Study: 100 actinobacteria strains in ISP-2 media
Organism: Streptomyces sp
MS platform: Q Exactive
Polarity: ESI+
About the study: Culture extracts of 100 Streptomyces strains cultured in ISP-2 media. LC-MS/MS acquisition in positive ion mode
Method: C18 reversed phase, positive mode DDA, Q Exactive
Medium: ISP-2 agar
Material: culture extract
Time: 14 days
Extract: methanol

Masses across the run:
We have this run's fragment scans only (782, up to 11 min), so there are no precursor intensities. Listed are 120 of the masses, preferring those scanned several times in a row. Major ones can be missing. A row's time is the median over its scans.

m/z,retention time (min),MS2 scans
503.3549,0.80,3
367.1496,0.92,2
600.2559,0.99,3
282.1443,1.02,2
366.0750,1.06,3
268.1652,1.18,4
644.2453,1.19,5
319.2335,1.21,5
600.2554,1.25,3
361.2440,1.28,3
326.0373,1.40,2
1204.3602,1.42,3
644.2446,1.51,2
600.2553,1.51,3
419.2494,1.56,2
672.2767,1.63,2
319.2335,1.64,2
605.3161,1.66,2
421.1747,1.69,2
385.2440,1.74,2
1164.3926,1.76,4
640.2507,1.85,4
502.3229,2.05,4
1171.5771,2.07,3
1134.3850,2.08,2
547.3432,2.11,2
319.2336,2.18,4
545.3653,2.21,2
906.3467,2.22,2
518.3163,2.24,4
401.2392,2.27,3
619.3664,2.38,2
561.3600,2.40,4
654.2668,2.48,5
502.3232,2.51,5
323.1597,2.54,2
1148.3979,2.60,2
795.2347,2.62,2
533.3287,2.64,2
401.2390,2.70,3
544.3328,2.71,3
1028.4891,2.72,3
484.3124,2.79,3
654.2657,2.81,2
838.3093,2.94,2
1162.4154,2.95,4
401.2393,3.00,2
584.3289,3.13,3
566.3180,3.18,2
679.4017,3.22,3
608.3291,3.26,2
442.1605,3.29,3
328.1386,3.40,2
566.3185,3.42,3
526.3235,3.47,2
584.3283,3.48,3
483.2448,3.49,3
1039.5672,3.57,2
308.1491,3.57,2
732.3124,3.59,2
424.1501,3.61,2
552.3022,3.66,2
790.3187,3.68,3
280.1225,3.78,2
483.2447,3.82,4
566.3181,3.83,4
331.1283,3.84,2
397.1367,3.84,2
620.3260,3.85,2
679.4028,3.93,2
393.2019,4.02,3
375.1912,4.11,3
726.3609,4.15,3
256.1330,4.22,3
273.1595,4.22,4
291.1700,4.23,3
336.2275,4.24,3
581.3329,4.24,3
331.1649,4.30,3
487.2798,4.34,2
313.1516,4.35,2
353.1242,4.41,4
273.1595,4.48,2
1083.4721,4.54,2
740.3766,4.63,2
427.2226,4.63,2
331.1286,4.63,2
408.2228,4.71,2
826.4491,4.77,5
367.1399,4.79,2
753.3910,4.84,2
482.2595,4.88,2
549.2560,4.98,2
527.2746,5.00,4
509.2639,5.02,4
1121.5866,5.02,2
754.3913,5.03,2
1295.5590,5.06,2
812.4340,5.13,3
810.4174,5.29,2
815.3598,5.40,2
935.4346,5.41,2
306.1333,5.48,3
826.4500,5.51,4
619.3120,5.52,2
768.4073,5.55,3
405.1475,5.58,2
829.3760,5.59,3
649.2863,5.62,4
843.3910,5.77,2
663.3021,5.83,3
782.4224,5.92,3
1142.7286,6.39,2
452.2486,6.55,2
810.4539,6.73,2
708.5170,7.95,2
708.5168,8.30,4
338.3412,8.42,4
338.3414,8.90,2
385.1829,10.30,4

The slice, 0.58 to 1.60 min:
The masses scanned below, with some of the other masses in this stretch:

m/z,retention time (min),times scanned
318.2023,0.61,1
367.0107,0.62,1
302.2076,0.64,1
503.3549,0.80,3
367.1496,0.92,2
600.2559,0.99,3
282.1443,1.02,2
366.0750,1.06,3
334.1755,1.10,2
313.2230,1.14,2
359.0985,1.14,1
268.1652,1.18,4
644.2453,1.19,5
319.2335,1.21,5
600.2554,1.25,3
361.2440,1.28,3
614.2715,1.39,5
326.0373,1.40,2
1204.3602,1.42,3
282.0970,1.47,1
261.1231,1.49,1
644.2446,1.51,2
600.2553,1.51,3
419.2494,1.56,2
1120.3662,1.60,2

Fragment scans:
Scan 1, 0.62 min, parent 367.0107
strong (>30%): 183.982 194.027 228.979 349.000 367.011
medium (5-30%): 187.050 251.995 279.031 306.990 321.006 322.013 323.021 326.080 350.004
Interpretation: Mass differences fit H2O to 349.000, CO2 to 323.021, CH2O2 to 321.006, C2H4O2 to 306.990. Ranked ion formulas (unconfirmed): C11H12KN4O6S+ 0.12.

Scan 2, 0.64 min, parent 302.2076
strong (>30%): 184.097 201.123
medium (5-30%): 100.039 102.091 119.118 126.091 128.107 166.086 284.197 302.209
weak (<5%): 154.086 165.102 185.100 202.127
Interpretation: Best ion formula, uncertain: C14H28N3O4+. Estimated probability 0.51.
Annotated peaks:
- 100.039: C4H6NO2+
- 102.091: C5H12NO+
- 119.118: C5H15N2O+
- 126.091: C7H12NO+
- 128.107: C7H14NO+
- 154.086: C8H12NO2+
- 165.102: C9H13N2O+
- 166.086: C9H12NO2+
- 184.097: C9H14NO3+
- 284.197: C14H26N3O3+ (loss of H2O)
- 302.209: C14H28N3O4+ precursor

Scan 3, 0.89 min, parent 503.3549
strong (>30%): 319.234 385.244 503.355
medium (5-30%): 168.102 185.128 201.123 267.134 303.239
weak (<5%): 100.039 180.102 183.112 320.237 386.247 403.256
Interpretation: C23H47N6O6+; most likely C23H46N6O6 as [M+H]+. No structure assigned. Estimated probability 0.99. Class: Fatty Acyls.
Candidates for C23H46N6O6 [M+H]+, with the chance of each:
- NCCCCCN(O)C(=O)CCC(=O)NCCCCCNC(=O)CCC(=O)N(O)CCCCCN, p=0.13
- NCCCCCNC(=O)CCC(=O)N(O)CCCCCNC(=O)CCC(=O)N(O)CCCCCN (in silico), p=0.10
- none of these, p=0.77
Annotated peaks:
- 100.039: C4H6NO2+
- 168.102: C9H14NO2+
- 180.102: C10H14NO2+
- 183.112: C9H15N2O2+
- 185.128: C9H17N2O2+
- 267.134: C13H19N2O4+
- 303.239: C14H31N4O3+
- 319.234: C14H31N4O4+
- 385.244: C18H33N4O5+
- 403.256: C18H35N4O6+
- 503.355: C23H47N6O6+ precursor

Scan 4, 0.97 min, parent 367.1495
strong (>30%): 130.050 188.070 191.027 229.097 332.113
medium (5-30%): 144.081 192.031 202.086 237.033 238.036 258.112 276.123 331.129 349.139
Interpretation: C17H23N2O7+; most likely C17H22N2O7 as [M+H]+. No structure assigned. Estimated probability 0.74.
Annotated peaks:
- 130.050: C5H8NO3+
- 144.081: C10H10N+
- 188.070: C11H10NO2+
- 202.086: C12H12NO2+
- 229.097: C13H13N2O2+
- 258.112: C15H16NO3+
- 276.123: C15H18NO4+ (loss of C2H5NO3)
- 331.129: C17H19N2O5+ (loss of 2 H2O)
- 332.113: C17H18NO6+ (loss of H2O + NH3)
- 349.139: C17H21N2O6+ (loss of H2O)

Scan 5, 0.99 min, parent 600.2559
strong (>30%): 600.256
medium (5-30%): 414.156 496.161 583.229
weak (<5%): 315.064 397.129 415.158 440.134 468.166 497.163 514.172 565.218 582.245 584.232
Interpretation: Mass differences fit NH3 to 583.229, H2O to 582.245.

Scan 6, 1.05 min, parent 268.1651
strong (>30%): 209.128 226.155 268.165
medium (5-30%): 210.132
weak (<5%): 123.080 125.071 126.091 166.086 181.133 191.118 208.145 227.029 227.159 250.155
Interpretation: Ion formula C13H22N3O3+; adduct and structure open. Estimated probability 1.00. Class: Carboxylic acids and derivatives.
Annotated peaks:
- 209.128: C11H17N2O2+ (loss of C2H5NO)
- 226.155: C11H20N3O2+ (loss of C2H2O)
- 250.155: C13H20N3O2+ (loss of H2O)
- 268.165: C13H22N3O3+ precursor

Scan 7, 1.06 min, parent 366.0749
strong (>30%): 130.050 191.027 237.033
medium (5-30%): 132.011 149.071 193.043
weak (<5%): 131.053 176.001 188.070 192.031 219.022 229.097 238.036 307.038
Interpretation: Best ion formula, uncertain: C15H16N3O6S+. Estimated probability 0.51.
Annotated peaks:
- 130.050: C5H8NO3+
- 132.011: C4H6NO2S+
- 149.071: C8H9N2O+
- 191.027: C9H7N2OS+
- 193.043: C9H9N2OS+
- 237.033: C10H9N2O3S+

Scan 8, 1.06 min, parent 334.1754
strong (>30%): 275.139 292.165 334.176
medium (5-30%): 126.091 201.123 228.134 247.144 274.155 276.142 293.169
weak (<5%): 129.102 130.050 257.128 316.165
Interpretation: C17H24N3O4+; most likely C17H23N3O4 as [M+H]+. No structure assigned. Estimated probability 0.93. Class: Carboxylic acids and derivatives.
Annotated peaks:
- 126.091: C7H12NO+
- 228.134: C10H18N3O3+
- 247.144: C14H19N2O2+ (loss of C3H5NO2)
- 274.155: C15H20N3O2+ (loss of C2H4O2)
- 275.139: C15H19N2O3+ (loss of C2H5NO)
- 292.165: C15H22N3O3+ (loss of C2H2O)
- 334.176: C17H24N3O4+ precursor

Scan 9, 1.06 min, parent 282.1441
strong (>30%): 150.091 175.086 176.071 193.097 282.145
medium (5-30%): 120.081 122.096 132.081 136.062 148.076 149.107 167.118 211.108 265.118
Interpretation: Ion formula C13H20N3O4+; adduct and structure open. Estimated probability 0.96.
Annotated peaks:
- 120.081: C8H10N+
- 122.096: C8H12N+
- 132.081: C9H10N+
- 148.076: C9H10NO+
- 149.107: C9H13N2+
- 150.091: C9H12NO+
- 167.118: C9H15N2O+
- 175.086: C10H11N2O+
- 176.071: C10H10NO2+
- 193.097: C10H13N2O2+ (loss of C3H7NO2)
- 211.108: C10H15N2O3+ (loss of C3H5NO)
- 265.118: C13H17N2O4+ (loss of NH3)
- 282.145: C13H20N3O4+ precursor

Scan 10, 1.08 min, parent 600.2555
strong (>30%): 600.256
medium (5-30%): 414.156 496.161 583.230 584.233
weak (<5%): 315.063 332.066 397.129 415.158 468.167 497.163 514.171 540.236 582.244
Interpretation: C29H36F2N7O3S+ fits the precursor's mass; [M+H]+ of C29H35F2N7O3S. Structure not assigned.
Annotated peaks:
- 332.066: C16H12F2N3OS+
- 397.129: C21H19F2N4S+
- 468.167: C24H24F2N5OS+
- 496.161: C25H24F2N5O2S+
- 514.171: C25H26F2N5O3S+ (loss of C4H10N2)
- 582.244: C29H34F2N7O2S+ (loss of H2O)
- 583.230: C29H33F2N6O3S+ (loss of NH3)
- 600.256: C29H36F2N7O3S+ precursor

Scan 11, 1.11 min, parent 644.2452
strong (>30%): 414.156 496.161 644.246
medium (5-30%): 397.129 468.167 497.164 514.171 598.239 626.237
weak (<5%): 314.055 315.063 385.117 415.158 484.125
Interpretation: Unassigned.

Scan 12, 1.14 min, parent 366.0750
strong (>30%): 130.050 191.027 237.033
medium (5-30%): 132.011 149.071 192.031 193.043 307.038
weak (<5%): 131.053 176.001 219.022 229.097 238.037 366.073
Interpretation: Best ion formula, uncertain: C15H16N3O6S+. Estimated probability 0.51.
Annotated peaks:
- 130.050: C5H8NO3+
- 132.011: C4H6NO2S+
- 149.071: C8H9N2O+
- 191.027: C9H7N2OS+
- 193.043: C9H9N2OS+
- 237.033: C10H9N2O3S+
- 307.038: C13H11N2O5S+ (loss of C2H5NO)
- 366.073: C15H16N3O6S+ precursor

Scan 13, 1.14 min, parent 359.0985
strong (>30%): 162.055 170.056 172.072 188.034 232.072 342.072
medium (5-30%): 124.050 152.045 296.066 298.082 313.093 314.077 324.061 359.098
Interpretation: C16H15N4O6+; most likely C16H14N4O6 as [M+H]+. No structure assigned. Estimated probability 0.84.
Annotated peaks:
- 124.050: C5H6N3O+
- 152.045: C6H6N3O2+
- 162.055: C9H8NO2+
- 170.056: C6H8N3O3+
- 172.072: C6H10N3O3+
- 188.034: C10H6NO3+
- 232.072: C11H10N3O3+
- 296.066: C15H10N3O4+ (loss of CH5NO2)
- 298.082: C15H12N3O4+ (loss of CH3NO2)
- 313.093: C15H13N4O4+ (loss of CH2O2)
- 314.077: C15H12N3O5+ (loss of CH3NO)
- 324.061: C16H10N3O5+ (loss of H2O + NH3)
- 342.072: C16H12N3O6+ (loss of NH3)
- 359.098: C16H15N4O6+ precursor

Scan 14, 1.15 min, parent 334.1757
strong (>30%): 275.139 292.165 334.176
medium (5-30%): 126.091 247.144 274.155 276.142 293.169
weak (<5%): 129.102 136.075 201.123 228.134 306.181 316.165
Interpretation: C17H24N3O4+; most likely C17H23N3O4 as [M+H]+. No structure assigned. Estimated probability 0.94. Class: Carboxylic acids and derivatives.
Annotated peaks:
- 126.091: C7H12NO+
- 228.134: C10H18N3O3+
- 247.144: C14H19N2O2+ (loss of C3H5NO2)
- 274.155: C15H20N3O2+ (loss of C2H4O2)
- 275.139: C15H19N2O3+ (loss of C2H5NO)
- 292.165: C15H22N3O3+ (loss of C2H2O)
- 334.176: C17H24N3O4+ precursor

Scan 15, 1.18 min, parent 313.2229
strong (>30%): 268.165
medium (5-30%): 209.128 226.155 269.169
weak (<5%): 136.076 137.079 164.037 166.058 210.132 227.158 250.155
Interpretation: Mass differences fit C2H7N to 268.165. Ranked ion formulas (unconfirmed): C15H29N4O3+ 0.76. The first would be C15H28N4O3 as [M+H]+. If C15H29N4O3+: fragments: 268.165 C13H22N3O3+, 226.155 C11H20N3O2+, 209.128 C11H17N2O2+.

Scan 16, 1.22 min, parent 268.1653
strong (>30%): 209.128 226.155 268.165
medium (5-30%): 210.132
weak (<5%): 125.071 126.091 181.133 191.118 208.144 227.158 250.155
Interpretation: Ion formula C13H22N3O3+; adduct and structure open. Estimated probability 1.00. Class: Carboxylic acids and derivatives.
Annotated peaks:
- 209.128: C11H17N2O2+ (loss of C2H5NO)
- 226.155: C11H20N3O2+ (loss of C2H2O)
- 268.165: C13H22N3O3+ precursor

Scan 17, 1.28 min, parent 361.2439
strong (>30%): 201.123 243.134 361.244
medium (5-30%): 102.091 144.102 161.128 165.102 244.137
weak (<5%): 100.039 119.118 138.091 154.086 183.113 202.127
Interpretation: Likely CC(=O)N(O)CCCCCNC(=O)CCC(=O)N(O)CCCCCN (C16H32N4O5, [M+H]+). Estimated probability 0.76. Class: Fatty Acyls.
Candidates for C16H32N4O5 [M+H]+, with the chance of each:
- CC(=O)N(O)CCCCCNC(=O)CCC(=O)N(O)CCCCCN, p=0.76
- none of these, p=0.24
Annotated peaks:
- 102.091: C5H12NO+
- 144.102: C7H14NO2+ (*CCCCCN(O)C(C)=O)
- 154.086: C8H12NO2+
- 161.128: C7H17N2O2+
- 165.102: C9H13N2O+
- 243.134: C11H19N2O4+ (*C(=O)CCC(=O)NCCCCCN(O)C(C)=O)
- 361.244: C16H33N4O5+ precursor

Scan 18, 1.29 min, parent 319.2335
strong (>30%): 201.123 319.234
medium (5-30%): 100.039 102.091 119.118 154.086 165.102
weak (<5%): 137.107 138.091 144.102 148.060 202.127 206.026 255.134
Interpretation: C14H31N4O4+; most likely C14H30N4O4 as [M+H]+. No structure assigned. Estimated probability 0.91.
Candidates for C14H30N4O4 [M+H]+, with the chance of each:
- NCCCCCN(O)C(=O)CCC(=O)NCCCCCNO (in silico), p=0.15
- NCCCCCN(O)C(=O)CCC(=O)N(O)CCCCCN (in silico), p=0.06
- none of these, p=0.79
Annotated peaks:
- 100.039: C4H6NO2+
- 102.091: C5H12NO+
- 119.118: C5H15N2O+
- 144.102: C7H14NO2+
- 154.086: C8H12NO2+
- 165.102: C9H13N2O+
- 319.234: C14H31N4O4+ precursor

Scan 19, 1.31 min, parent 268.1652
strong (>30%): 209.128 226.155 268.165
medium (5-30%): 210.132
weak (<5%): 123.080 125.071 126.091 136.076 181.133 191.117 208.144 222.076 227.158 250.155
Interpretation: C13H22N3O3+; most likely C13H21N3O3 as [M+H]+. No structure assigned. Estimated probability 0.94. Class: Carboxylic acids and derivatives.
Candidates for C13H21N3O3 [M+H]+, with the chance of each:
- CC(=O)NCCCCC1NC(=O)C2CCCN2C1=O (in silico), p=0.21
- none of these, p=0.79
Annotated peaks:
- 209.128: C11H17N2O2+ (loss of C2H5NO)
- 226.155: C11H20N3O2+ (loss of C2H2O)
- 268.165: C13H22N3O3+ precursor

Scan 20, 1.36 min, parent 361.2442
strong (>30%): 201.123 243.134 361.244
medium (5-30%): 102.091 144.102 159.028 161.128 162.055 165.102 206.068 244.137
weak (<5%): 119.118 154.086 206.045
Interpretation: Likely CC(=O)N(O)CCCCCNC(=O)CCC(=O)N(O)CCCCCN (C16H32N4O5, [M+H]+). Estimated probability 0.74. Class: Fatty Acyls.
Candidates for C16H32N4O5 [M+H]+, with the chance of each:
- CC(=O)N(O)CCCCCNC(=O)CCC(=O)N(O)CCCCCN, p=0.74
- none of these, p=0.26
Annotated peaks:
- 102.091: C5H12NO+
- 144.102: C7H14NO2+ (*CCCCCN(O)C(C)=O)
- 154.086: C8H12NO2+
- 161.128: C7H17N2O2+
- 162.055: C9H8NO2+
- 165.102: C9H13N2O+
- 243.134: C11H19N2O4+ (*C(=O)CCC(=O)NCCCCCN(O)C(C)=O)
- 361.244: C16H33N4O5+ precursor

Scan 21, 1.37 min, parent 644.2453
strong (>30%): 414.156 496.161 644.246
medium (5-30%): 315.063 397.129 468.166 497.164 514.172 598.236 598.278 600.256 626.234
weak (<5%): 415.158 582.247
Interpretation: Unknown.

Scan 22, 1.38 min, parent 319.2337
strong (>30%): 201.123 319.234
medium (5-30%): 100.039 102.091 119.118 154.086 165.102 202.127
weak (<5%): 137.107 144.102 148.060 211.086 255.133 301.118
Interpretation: C14H31N4O4+; most likely C14H30N4O4 as [M+H]+. No structure assigned. Estimated probability 0.91.
Candidates for C14H30N4O4 [M+H]+, with the chance of each:
- NCCCCCN(O)C(=O)CCC(=O)NCCCCCNO (in silico), p=0.15
- NCCCCCN(O)C(=O)CCC(=O)N(O)CCCCCN (in silico), p=0.06
- none of these, p=0.79
Annotated peaks:
- 100.039: C4H6NO2+
- 102.091: C5H12NO+
- 119.118: C5H15N2O+
- 154.086: C8H12NO2+
- 165.102: C9H13N2O+
- 319.234: C14H31N4O4+ precursor

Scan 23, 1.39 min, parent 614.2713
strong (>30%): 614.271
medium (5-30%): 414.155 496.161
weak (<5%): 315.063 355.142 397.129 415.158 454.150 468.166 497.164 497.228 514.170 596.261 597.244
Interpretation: Mass differences fit NH3 to 597.244, H2O to 596.261.

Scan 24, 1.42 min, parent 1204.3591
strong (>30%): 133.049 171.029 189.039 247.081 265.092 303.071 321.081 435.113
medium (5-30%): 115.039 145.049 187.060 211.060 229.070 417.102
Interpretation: Low-mass fragments fit 171.029 C7H7O5+, 145.049 C6H9O4+, 133.049 C5H9O4+, 115.039 C5H7O3+.

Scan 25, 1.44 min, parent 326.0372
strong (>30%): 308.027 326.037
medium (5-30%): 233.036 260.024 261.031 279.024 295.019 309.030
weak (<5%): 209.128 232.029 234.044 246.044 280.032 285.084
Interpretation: Likely Urothion, CSc1c(C(O)CO)sc2nc3nc(N)[nH]c(=O)c3nc12 (C11H11N5O3S2, [M+H]+). Estimated probability 0.77. Class: Pteridines and derivatives.
Candidates for C11H11N5O3S2 [M+H]+, with the chance of each:
- Urothion, CSc1c(C(O)CO)sc2nc3nc(N)[nH]c(=O)c3nc12, p=0.77
- none of these, p=0.23
Annotated peaks:
- 232.029: C9H6N5OS+ (loss of C2H6O2S)
- 233.036: C9H7N5OS+•
- 260.024: C10H6N5O2S+
- 261.031: C10H7N5O2S+•
- 280.032: C10H10N5OS2+ (loss of CH2O2)
- 308.027: C11H10N5O2S2+ (loss of H2O)
- 326.037: C11H12N5O3S2+ precursor

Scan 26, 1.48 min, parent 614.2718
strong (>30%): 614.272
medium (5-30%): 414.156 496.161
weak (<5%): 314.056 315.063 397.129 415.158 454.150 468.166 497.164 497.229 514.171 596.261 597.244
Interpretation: Mass differences fit NH3 to 597.244, H2O to 596.261.

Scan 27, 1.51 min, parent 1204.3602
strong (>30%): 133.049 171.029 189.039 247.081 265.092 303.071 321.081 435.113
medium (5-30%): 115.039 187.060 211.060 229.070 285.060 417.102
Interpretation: Low-mass fragments fit 171.029 C7H7O5+, 133.049 C5H9O4+, 115.039 C5H7O3+.

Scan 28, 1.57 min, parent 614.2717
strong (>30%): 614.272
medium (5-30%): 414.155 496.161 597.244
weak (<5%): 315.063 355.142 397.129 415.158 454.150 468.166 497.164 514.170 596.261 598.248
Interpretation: Mass differences fit NH3 to 597.244, H2O to 596.261.

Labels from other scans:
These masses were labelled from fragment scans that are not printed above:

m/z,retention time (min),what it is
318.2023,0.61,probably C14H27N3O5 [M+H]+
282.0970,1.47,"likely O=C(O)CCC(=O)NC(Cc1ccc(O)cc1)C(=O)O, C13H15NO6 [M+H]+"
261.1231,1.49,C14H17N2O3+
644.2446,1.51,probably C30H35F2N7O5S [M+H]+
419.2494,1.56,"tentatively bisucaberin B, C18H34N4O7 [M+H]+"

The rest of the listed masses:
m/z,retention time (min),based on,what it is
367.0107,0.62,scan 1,unknown
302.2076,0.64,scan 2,tentatively C14H28N3O4+
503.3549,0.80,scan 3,probably C23H46N6O6 [M+H]+
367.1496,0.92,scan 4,probably C17H22N2O7 [M+H]+
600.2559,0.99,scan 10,probably C29H35F2N7O3S [M+H]+
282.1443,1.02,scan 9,C13H20N3O4+
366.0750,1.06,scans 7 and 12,tentatively C15H16N3O6S+
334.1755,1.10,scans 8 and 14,probably C17H23N3O4 [M+H]+
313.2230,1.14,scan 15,unknown
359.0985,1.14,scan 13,probably C16H14N4O6 [M+H]+
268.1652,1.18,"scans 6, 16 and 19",probably C13H21N3O3 [M+H]+
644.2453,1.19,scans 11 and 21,unknown
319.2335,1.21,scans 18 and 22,probably C14H30N4O4 [M+H]+
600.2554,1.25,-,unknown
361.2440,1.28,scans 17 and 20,"likely CC(=O)N(O)CCCCCNC(=O)CCC(=O)N(O)CCCCCN, C16H32N4O5 [M+H]+"
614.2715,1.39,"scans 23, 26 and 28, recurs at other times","unknown (perhaps background, or a peak's tail)"
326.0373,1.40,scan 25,"likely Urothion, C11H11N5O3S2 [M+H]+"
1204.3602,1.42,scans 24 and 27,unknown
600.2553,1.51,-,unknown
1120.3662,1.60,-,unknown